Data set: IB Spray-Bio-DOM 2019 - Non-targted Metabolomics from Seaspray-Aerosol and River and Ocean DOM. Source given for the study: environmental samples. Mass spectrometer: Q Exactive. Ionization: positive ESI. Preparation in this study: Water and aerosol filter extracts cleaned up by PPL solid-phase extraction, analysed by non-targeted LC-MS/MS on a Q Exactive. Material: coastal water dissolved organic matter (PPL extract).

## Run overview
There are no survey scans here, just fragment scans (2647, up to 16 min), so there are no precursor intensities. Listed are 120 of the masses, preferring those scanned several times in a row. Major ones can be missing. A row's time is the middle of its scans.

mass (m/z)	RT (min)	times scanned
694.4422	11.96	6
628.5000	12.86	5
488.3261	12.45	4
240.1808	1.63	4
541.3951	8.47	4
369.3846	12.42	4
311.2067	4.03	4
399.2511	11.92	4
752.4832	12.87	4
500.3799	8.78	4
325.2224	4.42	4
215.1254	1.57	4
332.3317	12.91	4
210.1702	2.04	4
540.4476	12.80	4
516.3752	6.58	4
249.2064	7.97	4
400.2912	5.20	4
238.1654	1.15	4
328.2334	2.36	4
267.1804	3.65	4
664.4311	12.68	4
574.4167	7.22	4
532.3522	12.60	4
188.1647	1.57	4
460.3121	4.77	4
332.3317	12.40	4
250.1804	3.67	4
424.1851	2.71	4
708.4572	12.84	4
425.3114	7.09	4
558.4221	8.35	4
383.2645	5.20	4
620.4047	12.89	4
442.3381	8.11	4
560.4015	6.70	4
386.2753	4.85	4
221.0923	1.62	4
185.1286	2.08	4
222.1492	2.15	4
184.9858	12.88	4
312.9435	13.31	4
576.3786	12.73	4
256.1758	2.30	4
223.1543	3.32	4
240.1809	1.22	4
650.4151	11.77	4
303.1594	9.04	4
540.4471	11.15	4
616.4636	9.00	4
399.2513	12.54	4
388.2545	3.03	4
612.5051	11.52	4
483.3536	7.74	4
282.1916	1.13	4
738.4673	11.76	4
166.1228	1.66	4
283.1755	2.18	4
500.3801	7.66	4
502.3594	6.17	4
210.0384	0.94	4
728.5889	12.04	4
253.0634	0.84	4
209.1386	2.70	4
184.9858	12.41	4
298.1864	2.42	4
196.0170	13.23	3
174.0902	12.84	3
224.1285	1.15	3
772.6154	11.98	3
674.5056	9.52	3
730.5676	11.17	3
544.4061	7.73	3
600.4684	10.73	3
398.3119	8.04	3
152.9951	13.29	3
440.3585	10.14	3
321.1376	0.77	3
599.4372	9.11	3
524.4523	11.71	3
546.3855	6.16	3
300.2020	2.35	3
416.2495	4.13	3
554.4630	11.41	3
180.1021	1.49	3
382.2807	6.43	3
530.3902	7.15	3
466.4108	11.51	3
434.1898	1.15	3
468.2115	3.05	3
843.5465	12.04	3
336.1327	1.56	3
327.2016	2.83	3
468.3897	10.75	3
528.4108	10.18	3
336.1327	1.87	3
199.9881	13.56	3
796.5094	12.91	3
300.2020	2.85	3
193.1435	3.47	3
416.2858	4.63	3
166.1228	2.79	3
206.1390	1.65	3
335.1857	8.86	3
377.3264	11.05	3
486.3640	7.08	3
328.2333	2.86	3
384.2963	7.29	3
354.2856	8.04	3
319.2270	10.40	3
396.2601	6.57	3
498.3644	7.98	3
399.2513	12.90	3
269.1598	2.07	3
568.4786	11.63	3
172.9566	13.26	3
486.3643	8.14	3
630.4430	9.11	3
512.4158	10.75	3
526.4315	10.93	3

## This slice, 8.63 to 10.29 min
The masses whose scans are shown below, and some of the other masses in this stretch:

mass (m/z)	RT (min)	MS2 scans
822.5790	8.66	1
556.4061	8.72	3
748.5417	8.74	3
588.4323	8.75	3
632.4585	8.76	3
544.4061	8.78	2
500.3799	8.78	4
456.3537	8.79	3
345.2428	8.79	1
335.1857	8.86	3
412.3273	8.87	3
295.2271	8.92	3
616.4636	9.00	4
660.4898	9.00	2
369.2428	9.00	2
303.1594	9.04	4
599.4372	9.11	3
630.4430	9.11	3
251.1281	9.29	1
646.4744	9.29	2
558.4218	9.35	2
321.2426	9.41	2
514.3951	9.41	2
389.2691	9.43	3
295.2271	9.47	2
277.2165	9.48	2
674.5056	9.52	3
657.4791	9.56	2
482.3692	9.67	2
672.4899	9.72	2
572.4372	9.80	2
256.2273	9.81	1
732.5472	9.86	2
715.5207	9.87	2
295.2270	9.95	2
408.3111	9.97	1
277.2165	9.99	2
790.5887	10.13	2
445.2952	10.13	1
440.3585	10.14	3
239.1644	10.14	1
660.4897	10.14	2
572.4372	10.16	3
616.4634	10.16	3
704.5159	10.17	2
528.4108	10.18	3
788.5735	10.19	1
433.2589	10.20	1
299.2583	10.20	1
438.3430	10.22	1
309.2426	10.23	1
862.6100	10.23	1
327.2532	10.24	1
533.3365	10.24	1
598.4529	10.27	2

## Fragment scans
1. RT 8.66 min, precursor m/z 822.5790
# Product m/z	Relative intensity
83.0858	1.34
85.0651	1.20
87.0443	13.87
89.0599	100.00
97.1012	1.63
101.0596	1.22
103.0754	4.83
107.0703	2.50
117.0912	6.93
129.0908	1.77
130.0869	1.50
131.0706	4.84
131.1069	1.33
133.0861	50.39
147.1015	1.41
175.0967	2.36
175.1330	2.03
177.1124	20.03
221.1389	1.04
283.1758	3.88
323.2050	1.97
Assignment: Ion C39H84NO16+, likely [M+NH4]+ of C39H80O16; structure open.
Fragment ions: 177.1124: C8H17O4+; 131.0706: C6H11O3+; 117.0912: C6H13O2+; 103.0754: C5H11O2+; 89.0599: C4H9O2+; 87.0443: C4H7O2+
Structure candidates for C39H80O16 [M+NH4]+, most likely first: CCCCCCCCCOCCOCCOCCOCCOCCOCCOCCOCCOCCOCCOCCOCCOCCOCCOCCO: 0.34; CCCCCCC(C)COCCOCCOCCOCCOCCOCCOCCOCCOCCOCCOCCOCCOCCOCCOCCO (in silico): 0.03; something else: 0.63

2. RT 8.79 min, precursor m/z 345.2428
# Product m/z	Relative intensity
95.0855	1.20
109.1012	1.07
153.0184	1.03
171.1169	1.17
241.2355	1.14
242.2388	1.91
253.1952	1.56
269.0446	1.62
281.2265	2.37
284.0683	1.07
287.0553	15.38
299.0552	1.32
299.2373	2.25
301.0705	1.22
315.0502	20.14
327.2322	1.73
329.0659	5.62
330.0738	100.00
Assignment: Tentative composition C22H33O3+.

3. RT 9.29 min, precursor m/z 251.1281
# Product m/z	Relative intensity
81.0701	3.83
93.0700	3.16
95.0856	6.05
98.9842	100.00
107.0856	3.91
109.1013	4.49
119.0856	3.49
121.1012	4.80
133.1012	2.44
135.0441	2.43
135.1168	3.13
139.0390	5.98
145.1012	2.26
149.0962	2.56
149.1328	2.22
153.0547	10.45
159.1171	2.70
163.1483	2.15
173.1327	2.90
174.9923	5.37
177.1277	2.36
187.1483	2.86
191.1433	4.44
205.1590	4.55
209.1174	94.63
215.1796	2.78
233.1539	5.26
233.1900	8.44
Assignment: Ion C14H19O4+, likely [M+H]+ of C14H18O4; structure open.
Fragment ions: 209.1174: C12H17O3+ (C2H2O lost); 153.0547: C8H9O3+ (C6H10O lost); 139.0390: C7H7O3+ (C7H12O lost); 121.1012: C9H13+ (C5H6O4 lost); 109.1013: C8H13+ (C6H6O4 lost); 95.0856: C7H11+ (C7H8O4 lost)

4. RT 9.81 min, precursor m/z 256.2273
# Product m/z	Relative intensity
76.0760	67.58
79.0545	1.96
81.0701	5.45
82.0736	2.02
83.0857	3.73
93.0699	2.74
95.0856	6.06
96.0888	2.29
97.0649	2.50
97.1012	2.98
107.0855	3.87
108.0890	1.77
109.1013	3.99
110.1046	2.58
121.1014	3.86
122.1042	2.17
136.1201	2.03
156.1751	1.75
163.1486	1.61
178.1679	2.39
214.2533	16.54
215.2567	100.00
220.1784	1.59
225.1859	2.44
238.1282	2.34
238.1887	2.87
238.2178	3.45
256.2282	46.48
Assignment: Ion formula C15H30NO2+; adduct and structure open.

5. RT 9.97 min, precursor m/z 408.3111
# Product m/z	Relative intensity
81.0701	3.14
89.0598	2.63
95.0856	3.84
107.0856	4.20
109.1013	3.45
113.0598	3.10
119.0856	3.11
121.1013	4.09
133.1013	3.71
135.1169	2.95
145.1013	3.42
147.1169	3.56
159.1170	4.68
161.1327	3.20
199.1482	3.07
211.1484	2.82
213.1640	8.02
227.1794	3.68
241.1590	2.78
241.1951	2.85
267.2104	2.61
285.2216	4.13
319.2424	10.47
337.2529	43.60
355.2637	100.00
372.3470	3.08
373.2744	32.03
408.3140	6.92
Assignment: [M+NH4]+ of C24H38O4; a weak lead is 7alpha-hydroxy-3-oxo-5beta-cholan-24-oate, CC(CCC(=O)O)C1CCC2C3C(O)CC4CC(=O)CCC4(C)C3CCC12C or something close to it. Likely class: Steroids and steroid derivatives.
Fragment ions: 408.3140: precursor; 373.2744: C24H37O3+ (H2O + NH3 lost); 355.2637: C24H35O2+ (2 H2O + NH3 lost); 337.2529: C24H33O+; 319.2424: C24H31+; 213.1640: C16H21+; 159.1170: C12H15+; 121.1013: C9H13+; 107.0856: C8H11+

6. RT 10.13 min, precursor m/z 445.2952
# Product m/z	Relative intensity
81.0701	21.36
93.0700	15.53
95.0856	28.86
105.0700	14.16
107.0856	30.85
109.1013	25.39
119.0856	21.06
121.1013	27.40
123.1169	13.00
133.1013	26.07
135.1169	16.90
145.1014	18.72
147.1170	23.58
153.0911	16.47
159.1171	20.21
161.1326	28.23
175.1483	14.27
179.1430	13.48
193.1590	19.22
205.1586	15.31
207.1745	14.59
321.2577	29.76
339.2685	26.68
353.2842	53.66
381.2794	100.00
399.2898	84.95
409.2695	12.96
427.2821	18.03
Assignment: Ion formula C27H41O5+; adduct and structure open.
Fragment ions: 399.2898: C26H39O3+ (CH2O2 lost); 381.2794: C26H37O2+ (CH2O2 + H2O lost); 353.2842: C25H37O+ (C2H4O4 lost); 339.2685: C24H35O+ (C3H6O4 lost); 321.2577: C24H33+ (C3H8O5 lost); 207.1745: C14H23O+; 205.1586: C14H21O+; 193.1590: C13H21O+; 179.1430: C12H19O+; 175.1483: C13H19+; 161.1326: C12H17+; 159.1171: C12H15+; 153.0911: C9H13O2+; 147.1170: C11H15+; 145.1014: C11H13+; 135.1169: C10H15+; 123.1169: C9H15+; 121.1013: C9H13+; 119.0856: C9H11+; 109.1013: C8H13+; 107.0856: C8H11+; 105.0700: C8H9+; 95.0856: C7H11+; 93.0700: C7H9+; 81.0701: C6H9+

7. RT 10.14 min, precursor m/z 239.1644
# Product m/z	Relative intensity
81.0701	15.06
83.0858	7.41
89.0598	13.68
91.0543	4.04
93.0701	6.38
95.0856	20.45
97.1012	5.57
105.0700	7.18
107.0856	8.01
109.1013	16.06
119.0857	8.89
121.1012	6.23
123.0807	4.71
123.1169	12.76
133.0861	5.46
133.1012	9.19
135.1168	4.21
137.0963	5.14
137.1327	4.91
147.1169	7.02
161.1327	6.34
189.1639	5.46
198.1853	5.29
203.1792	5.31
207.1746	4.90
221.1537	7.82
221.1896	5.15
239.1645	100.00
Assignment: Ion formula C14H23O3+; adduct and structure open.
Fragment ions: 239.1645: precursor; 221.1537: C14H21O2+ (H2O lost); 161.1327: C12H17+ (C2H6O3 lost); 147.1169: C11H15+ (C3H8O3 lost); 137.1327: C10H17+ (C4H6O3 lost); 137.0963: C9H13O+ (C5H10O2 lost); 135.1168: C10H15+ (C4H8O3 lost); 123.1169: C9H15+ (C5H8O3 lost); 123.0807: C8H11O+ (C6H12O2 lost); 121.1012: C9H13+ (C5H10O3 lost); 119.0857: C9H11+ (C5H12O3 lost); 109.1013: C8H13+ (C6H10O3 lost); 107.0856: C8H11+ (C6H12O3 lost); 105.0700: C8H9+ (C6H14O3 lost); 97.1012: C7H13+ (C7H10O3 lost); 95.0856: C7H11+ (C7H12O3 lost); 93.0701: C7H9+ (C7H14O3 lost); 91.0543: C7H7+ (C7H16O3 lost); 83.0858: C6H11+ (C8H12O3 lost); 81.0701: C6H9+ (C8H14O3 lost)

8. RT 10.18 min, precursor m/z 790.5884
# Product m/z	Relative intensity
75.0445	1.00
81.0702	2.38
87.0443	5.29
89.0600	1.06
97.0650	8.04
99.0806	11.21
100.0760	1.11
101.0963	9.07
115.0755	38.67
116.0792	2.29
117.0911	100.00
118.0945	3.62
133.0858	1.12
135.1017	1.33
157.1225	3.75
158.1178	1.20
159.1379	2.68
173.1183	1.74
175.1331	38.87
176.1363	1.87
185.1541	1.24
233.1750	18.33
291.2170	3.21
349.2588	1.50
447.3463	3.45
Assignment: Likely CC(O)COC(C)COC(C)COC(C)COC(C)COC(C)COC(C)COC(C)COC(C)COC(C)COC(C)COC(C)COC(C)CO (C39H80O14, [M+NH4]+).
Fragment ions: 233.1750: C12H25O4+; 175.1331: C9H19O3+; 117.0911: C6H13O2+; 115.0755: C6H11O2+; 101.0963: C6H13O+; 99.0806: C6H11O+; 97.0650: C6H9O+; 87.0443: C4H7O2+
Structure candidates for C39H80O14 [M+NH4]+, most likely first: CC(O)COC(C)COC(C)COC(C)COC(C)COC(C)COC(C)COC(C)COC(C)COC(C)COC(C)COC(C)COC(C)CO: 0.76; something else: 0.24

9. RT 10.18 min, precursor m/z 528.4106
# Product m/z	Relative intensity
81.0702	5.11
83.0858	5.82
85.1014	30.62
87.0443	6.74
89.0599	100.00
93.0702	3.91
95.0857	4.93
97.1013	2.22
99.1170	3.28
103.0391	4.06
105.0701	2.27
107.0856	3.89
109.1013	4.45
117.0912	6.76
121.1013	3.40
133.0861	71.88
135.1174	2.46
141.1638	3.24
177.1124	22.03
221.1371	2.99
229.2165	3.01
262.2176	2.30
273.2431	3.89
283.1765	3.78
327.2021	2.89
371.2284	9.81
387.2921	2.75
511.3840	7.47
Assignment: Ion C26H58NO9+, likely [M+NH4]+ of C26H54O9; structure open. Likely class: Organooxygen compounds.
Fragment ions: 511.3840: C26H55O9+ (NH3 lost); 371.2284: C16H35O9+ (C10H23N lost); 177.1124: C8H17O4+; 117.0912: C6H13O2+; 109.1013: C8H13+; 103.0391: C4H7O3+; 95.0857: C7H11+; 89.0599: C4H9O2+; 87.0443: C4H7O2+; 85.1014: C6H13+; 83.0858: C6H11+; 81.0702: C6H9+
Structure candidates for C26H54O9 [M+NH4]+, most likely first: CCCCCCCCCCOCCOCCOCCOCCOCCOCCOCCOCCO: 0.46; CC(C)CCCCCCCOCCOCCOCCOCCOCCOCCOCCOCCO: 0.05; something else: 0.49

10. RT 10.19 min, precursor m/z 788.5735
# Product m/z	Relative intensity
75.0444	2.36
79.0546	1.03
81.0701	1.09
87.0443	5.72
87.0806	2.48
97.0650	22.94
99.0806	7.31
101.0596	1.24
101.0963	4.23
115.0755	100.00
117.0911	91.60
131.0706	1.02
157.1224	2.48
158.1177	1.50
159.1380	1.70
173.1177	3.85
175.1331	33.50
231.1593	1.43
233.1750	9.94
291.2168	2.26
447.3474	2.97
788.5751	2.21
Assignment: Tentative composition C39H82NO14+.
Fragment ions: 788.5751: precursor; 233.1750: C12H25O4+; 175.1331: C9H19O3+; 117.0911: C6H13O2+; 115.0755: C6H11O2+; 101.0963: C6H13O+; 99.0806: C6H11O+; 97.0650: C6H9O+; 87.0443: C4H7O2+
Structure candidates for C39H78O14 [M+NH4]+, most likely first: CC(O)COC(C)COC(C)COC(C)COC(C)COC(C)COC(C)COC(C)COC(C)COC(C)COC(C)COC(C)COCC1CO1 (in silico): 0.16; something else: 0.84

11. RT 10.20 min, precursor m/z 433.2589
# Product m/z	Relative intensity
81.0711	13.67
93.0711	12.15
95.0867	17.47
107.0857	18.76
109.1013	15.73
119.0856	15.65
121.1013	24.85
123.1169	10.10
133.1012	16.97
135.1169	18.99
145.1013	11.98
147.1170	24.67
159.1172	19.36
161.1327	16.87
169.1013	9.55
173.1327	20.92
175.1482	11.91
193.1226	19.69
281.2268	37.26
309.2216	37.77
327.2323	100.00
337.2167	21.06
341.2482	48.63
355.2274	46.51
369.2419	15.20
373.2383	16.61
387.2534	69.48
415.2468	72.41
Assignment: Ion C25H37O6+, likely [M+H]+ of C25H36O6; structure open.
Fragment ions: 387.2534: C24H35O4+ (CH2O2 lost); 373.2383: C23H33O4+ (C2H4O2 lost); 369.2419: C24H33O3+ (CH2O2 + H2O lost); 355.2274: C23H31O3+ (C2H6O3 lost); 341.2482: C23H33O2+ (C2H4O4 lost); 337.2167: C23H29O2+; 327.2323: C22H31O2+ (C3H6O4 lost); 309.2216: C22H29O+ (C3H8O5 lost); 281.2268: C21H29+ (C4H8O6 lost); 193.1226: C12H17O2+; 175.1482: C13H19+; 173.1327: C13H17+; 169.1013: C13H13+; 161.1327: C12H17+; 159.1172: C12H15+; 147.1170: C11H15+; 145.1013: C11H13+; 135.1169: C10H15+; 123.1169: C9H15+; 121.1013: C9H13+; 119.0856: C9H11+; 109.1013: C8H13+; 107.0857: C8H11+

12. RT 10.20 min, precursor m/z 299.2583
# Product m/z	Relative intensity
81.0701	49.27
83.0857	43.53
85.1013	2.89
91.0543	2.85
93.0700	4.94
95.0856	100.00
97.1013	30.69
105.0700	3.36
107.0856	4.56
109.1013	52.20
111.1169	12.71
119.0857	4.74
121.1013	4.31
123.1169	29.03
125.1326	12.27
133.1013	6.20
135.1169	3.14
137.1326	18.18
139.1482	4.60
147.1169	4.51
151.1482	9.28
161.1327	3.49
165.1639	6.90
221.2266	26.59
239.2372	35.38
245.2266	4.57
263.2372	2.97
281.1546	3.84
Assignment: Ion formula C18H35O3+; adduct and structure open.
Fragment ions: 245.2266: C18H29+ (3 H2O lost); 239.2372: C16H31O+ (C2H4O2 lost); 221.2266: C16H29+ (C2H6O3 lost); 165.1639: C12H21+ (C6H14O3 lost); 151.1482: C11H19+ (C7H16O3 lost); 147.1169: C11H15+; 139.1482: C10H19+ (C8H16O3 lost); 137.1326: C10H17+ (C8H18O3 lost); 125.1326: C9H17+ (C9H18O3 lost); 123.1169: C9H15+ (C9H20O3 lost); 121.1013: C9H13+; 119.0857: C9H11+; 111.1169: C8H15+ (C10H20O3 lost); 109.1013: C8H13+ (C10H22O3 lost); 107.0856: C8H11+; 97.1013: C7H13+; 95.0856: C7H11+; 93.0700: C7H9+; 83.0857: C6H11+; 81.0701: C6H9+

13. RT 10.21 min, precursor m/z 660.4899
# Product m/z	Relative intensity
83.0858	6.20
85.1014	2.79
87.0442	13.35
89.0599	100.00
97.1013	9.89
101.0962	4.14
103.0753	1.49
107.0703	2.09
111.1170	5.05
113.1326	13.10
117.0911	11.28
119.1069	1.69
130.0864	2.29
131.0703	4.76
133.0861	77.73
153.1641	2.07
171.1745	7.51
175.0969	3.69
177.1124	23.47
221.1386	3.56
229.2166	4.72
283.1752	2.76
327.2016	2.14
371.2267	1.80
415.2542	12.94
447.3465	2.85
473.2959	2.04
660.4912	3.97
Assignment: [M+NH4]+ of C32H66O12; a weak lead is CCCCCCCCCCOCCOCCOCCOCCOCCOCCOCCOCCOCCOCCOCCO or something close to it.
Fragment ions: 660.4912: precursor; 415.2542: C18H39O10+; 229.2166: C14H29O2+; 177.1124: C8H17O4+; 171.1745: C11H23O+; 131.0703: C6H11O3+; 117.0911: C6H13O2+; 113.1326: C8H17+; 111.1170: C8H15+; 101.0962: C6H13O+; 97.1013: C7H13+; 89.0599: C4H9O2+; 87.0442: C4H7O2+; 83.0858: C6H11+

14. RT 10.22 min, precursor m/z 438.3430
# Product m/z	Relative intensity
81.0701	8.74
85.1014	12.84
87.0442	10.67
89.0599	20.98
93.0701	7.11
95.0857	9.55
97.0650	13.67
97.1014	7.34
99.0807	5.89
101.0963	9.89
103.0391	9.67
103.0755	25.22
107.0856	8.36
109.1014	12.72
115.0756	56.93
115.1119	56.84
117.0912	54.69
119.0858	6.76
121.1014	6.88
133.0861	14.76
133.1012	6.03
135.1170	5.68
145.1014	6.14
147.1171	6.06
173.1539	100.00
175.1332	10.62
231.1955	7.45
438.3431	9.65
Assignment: Tentative composition C22H48NO7+. This spectrum alone may not be enough to confirm it.
Fragment ions: 438.3431: precursor; 231.1955: C13H27O3+; 175.1332: C9H19O3+; 173.1539: C10H21O2+; 147.1171: C11H15+; 145.1014: C11H13+; 135.1170: C10H15+; 121.1014: C9H13+; 119.0858: C9H11+; 117.0912: C6H13O2+; 115.1119: C7H15O+; 115.0756: C6H11O2+; 109.1014: C8H13+; 107.0856: C8H11+; 103.0755: C5H11O2+; 103.0391: C4H7O3+; 101.0963: C6H13O+; 99.0807: C6H11O+; 97.1014: C7H13+; 97.0650: C6H9O+; 95.0857: C7H11+; 93.0701: C7H9+; 89.0599: C4H9O2+; 87.0442: C4H7O2+; 85.1014: C6H13+; 81.0701: C6H9+
Structure candidates for C22H44O7 [M+NH4]+, most likely first: CCCCCCCCCCCC(=O)OCCOCCOCCOCCOCCO: 0.21; something else: 0.79

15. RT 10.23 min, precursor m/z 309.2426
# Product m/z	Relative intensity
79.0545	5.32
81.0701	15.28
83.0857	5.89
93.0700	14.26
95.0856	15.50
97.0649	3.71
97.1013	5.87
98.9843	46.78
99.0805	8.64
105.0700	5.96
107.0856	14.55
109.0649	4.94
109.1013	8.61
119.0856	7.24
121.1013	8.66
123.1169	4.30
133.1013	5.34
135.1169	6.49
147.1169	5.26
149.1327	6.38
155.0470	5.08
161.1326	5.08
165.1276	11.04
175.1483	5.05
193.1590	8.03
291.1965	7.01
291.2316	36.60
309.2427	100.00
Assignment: Ion formula C19H33O3+; adduct and structure open.
Fragment ions: 309.2427: precursor; 291.2316: C19H31O2+ (H2O lost); 193.1590: C13H21O+ (C6H12O2 lost); 175.1483: C13H19+ (C6H14O3 lost); 165.1276: C11H17O+ (C8H16O2 lost); 161.1326: C12H17+ (C7H16O3 lost); 149.1327: C11H17+ (C8H16O3 lost); 147.1169: C11H15+ (C8H18O3 lost); 135.1169: C10H15+ (C9H18O3 lost); 123.1169: C9H15+ (C10H18O3 lost); 121.1013: C9H13+ (C10H20O3 lost); 119.0856: C9H11+ (C10H22O3 lost); 109.1013: C8H13+; 109.0649: C7H9O+; 107.0856: C8H11+; 105.0700: C8H9+; 99.0805: C6H11O+; 97.1013: C7H13+; 97.0649: C6H9O+; 95.0856: C7H11+; 93.0700: C7H9+; 83.0857: C6H11+; 81.0701: C6H9+; 79.0545: C6H7+

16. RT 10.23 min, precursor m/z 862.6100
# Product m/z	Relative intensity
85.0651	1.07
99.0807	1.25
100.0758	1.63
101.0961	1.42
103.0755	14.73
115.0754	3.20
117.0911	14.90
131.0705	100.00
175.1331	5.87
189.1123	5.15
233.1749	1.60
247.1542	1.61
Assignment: Tentative composition C42H88NO16+.
Fragment ions: 189.1123: C9H17O4+; 175.1331: C9H19O3+; 131.0705: C6H11O3+; 117.0911: C6H13O2+; 103.0755: C5H11O2+
Structure candidates for C42H84O16 [M+NH4]+, most likely first: CC(O)COC(C)COC(C)COC(C)COC(C)COC(C)COC(C)COC(C)COC(C)COC(C)COC(C)COC(C)COC(C)COC(C)C(=O)O (in silico): 0.08; CC(O)COC(C)COC(C)COC(C)COC(C)COC(C)COC(C)COC(C)COC(C)COC(C)COC(C)COC(C)COC(C)COCCC(=O)O: 0.05; something else: 0.87

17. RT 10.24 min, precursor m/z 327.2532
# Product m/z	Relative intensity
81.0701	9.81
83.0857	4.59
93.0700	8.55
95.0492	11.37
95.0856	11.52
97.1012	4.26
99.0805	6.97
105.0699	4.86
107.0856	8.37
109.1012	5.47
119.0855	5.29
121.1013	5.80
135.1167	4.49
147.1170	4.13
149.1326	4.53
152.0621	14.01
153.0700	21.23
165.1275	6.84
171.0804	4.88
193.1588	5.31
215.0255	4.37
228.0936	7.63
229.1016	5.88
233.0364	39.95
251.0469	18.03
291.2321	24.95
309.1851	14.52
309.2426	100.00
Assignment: Ion C19H35O4+, likely [M+H]+ of C19H34O4; structure open.
Fragment ions: 309.2426: C19H33O3+ (H2O lost); 291.2321: C19H31O2+ (2 H2O lost); 193.1588: C13H21O+ (C6H14O3 lost); 165.1275: C11H17O+ (C8H18O3 lost); 149.1326: C11H17+ (C8H18O4 lost); 147.1170: C11H15+; 135.1167: C10H15+ (C9H20O4 lost); 121.1013: C9H13+; 119.0855: C9H11+; 109.1012: C8H13+; 107.0856: C8H11+; 105.0699: C8H9+; 99.0805: C6H11O+; 97.1012: C7H13+; 95.0856: C7H11+; 95.0492: C6H7O+; 93.0700: C7H9+; 83.0857: C6H11+; 81.0701: C6H9+

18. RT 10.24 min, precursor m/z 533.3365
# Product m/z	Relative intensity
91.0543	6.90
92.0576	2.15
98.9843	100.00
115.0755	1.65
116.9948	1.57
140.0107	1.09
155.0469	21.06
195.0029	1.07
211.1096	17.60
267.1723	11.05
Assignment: Ion formula C24H55O8P2+; adduct and structure open.
Fragment ions: 267.1723: C12H28O4P+; 211.1096: C8H20O4P+; 155.0469: C4H12O4P+; 98.9843: H4O4P+; 91.0543: C7H7+

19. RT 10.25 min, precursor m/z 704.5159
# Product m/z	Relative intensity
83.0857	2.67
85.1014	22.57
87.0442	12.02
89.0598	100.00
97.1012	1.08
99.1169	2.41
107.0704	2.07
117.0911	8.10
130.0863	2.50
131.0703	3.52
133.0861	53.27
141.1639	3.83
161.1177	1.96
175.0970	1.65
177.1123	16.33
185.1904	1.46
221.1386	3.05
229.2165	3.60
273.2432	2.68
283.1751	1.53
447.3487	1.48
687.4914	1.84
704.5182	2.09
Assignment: [M+NH4]+ of C34H70O13; a weak lead is CCCCCCCCCCOCCOCCOCCOCCOCCOCCOCCOCCOCCOCCOCCOCCO or something close to it. Likely class: Organooxygen compounds.
Fragment ions: 704.5182: precursor; 177.1123: C8H17O4+; 117.0911: C6H13O2+; 89.0598: C4H9O2+; 87.0442: C4H7O2+; 85.1014: C6H13+

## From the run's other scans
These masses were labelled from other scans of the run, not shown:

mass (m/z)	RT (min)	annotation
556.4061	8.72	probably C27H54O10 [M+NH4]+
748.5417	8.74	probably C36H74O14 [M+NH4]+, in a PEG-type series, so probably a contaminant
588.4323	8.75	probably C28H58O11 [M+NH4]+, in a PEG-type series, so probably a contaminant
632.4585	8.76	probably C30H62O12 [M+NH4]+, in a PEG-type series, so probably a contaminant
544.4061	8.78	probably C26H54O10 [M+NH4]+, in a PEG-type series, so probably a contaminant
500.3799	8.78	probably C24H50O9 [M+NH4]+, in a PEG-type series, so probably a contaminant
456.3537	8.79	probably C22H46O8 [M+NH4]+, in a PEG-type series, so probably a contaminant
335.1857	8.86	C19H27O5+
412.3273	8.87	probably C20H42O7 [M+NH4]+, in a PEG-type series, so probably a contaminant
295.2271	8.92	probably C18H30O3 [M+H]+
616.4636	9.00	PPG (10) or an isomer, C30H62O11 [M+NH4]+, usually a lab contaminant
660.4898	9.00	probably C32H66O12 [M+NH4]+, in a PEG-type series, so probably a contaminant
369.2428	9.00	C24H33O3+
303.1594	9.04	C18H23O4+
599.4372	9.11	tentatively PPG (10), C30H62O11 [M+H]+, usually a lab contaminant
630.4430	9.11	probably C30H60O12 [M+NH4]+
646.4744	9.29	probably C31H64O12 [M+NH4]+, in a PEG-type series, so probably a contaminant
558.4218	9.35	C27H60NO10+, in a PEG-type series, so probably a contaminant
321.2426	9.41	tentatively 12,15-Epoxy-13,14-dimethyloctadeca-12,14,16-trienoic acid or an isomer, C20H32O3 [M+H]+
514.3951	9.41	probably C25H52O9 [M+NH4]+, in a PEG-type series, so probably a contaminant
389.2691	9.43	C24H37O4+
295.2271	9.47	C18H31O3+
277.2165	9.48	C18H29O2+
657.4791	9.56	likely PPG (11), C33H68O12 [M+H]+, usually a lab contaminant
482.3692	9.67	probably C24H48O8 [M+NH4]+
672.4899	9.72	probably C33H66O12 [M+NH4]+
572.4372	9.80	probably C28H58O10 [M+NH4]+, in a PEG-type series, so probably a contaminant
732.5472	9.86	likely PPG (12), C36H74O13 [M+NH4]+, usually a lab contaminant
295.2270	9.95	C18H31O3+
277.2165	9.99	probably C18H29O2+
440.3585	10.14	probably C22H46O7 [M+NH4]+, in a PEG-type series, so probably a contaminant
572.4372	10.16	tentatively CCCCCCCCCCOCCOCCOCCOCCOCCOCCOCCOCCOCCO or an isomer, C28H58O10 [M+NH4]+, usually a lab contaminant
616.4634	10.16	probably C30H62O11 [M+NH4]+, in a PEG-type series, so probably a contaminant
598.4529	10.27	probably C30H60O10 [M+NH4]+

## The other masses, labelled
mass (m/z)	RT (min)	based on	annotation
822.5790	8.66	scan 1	probably C39H80O16 [M+NH4]+
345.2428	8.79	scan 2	tentatively C22H33O3+
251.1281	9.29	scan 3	probably C14H18O4 [M+H]+
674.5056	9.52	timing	probably [M+NH4]+ of the molecule that gives 657.4791 (likely PPG (11)), usually a lab contaminant
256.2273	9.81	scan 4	probably C15H30NO2+
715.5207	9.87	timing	probably [M+H]+ of the molecule that gives 732.5472 (likely PPG (12)), usually a lab contaminant
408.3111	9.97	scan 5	tentatively 7alpha-hydroxy-3-oxo-5beta-cholan-24-oate or an isomer, C24H38O4 [M+NH4]+
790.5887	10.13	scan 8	likely CC(O)COC(C)COC(C)COC(C)COC(C)COC(C)COC(C)COC(C)COC(C)COC(C)COC(C)COC(C)COC(C)CO, C39H80O14 [M+NH4]+, usually a lab contaminant
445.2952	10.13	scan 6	C27H41O5+
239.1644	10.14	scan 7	C14H23O3+
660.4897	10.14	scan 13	tentatively CCCCCCCCCCOCCOCCOCCOCCOCCOCCOCCOCCOCCOCCOCCO or an isomer, C32H66O12 [M+NH4]+, usually a lab contaminant
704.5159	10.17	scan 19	tentatively CCCCCCCCCCOCCOCCOCCOCCOCCOCCOCCOCCOCCOCCOCCOCCO or an isomer, C34H70O13 [M+NH4]+, usually a lab contaminant
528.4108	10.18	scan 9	probably C26H54O9 [M+NH4]+, in a PEG-type series, so probably a contaminant
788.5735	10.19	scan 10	tentatively C39H82NO14+
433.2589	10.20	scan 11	probably C25H36O6 [M+H]+
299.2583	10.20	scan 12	C18H35O3+
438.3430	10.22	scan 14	tentatively C22H48NO7+
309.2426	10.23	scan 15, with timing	probably [M+H-H2O]+ of the molecule that gives 327.2532 (C19H34O4)
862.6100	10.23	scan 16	tentatively C42H88NO16+
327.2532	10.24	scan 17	probably C19H34O4 [M+H]+
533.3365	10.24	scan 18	C24H55O8P2+

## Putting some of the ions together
- At 9.56 min, 2 masses probably come from one molecule, likely PPG (11) (C33H68O12), usually a lab contaminant: 657.4791 [M+H]+ and 674.5056 [M+NH4]+.
- At 9.86 min, 2 masses probably come from one molecule, likely PPG (12) (C36H74O13), usually a lab contaminant: 732.5472 [M+NH4]+ and 715.5207 [M+H]+.
- At 10.24 min, 2 masses probably come from one molecule, C19H34O4: 327.2532 [M+H]+ and 309.2426 [M+H-H2O]+.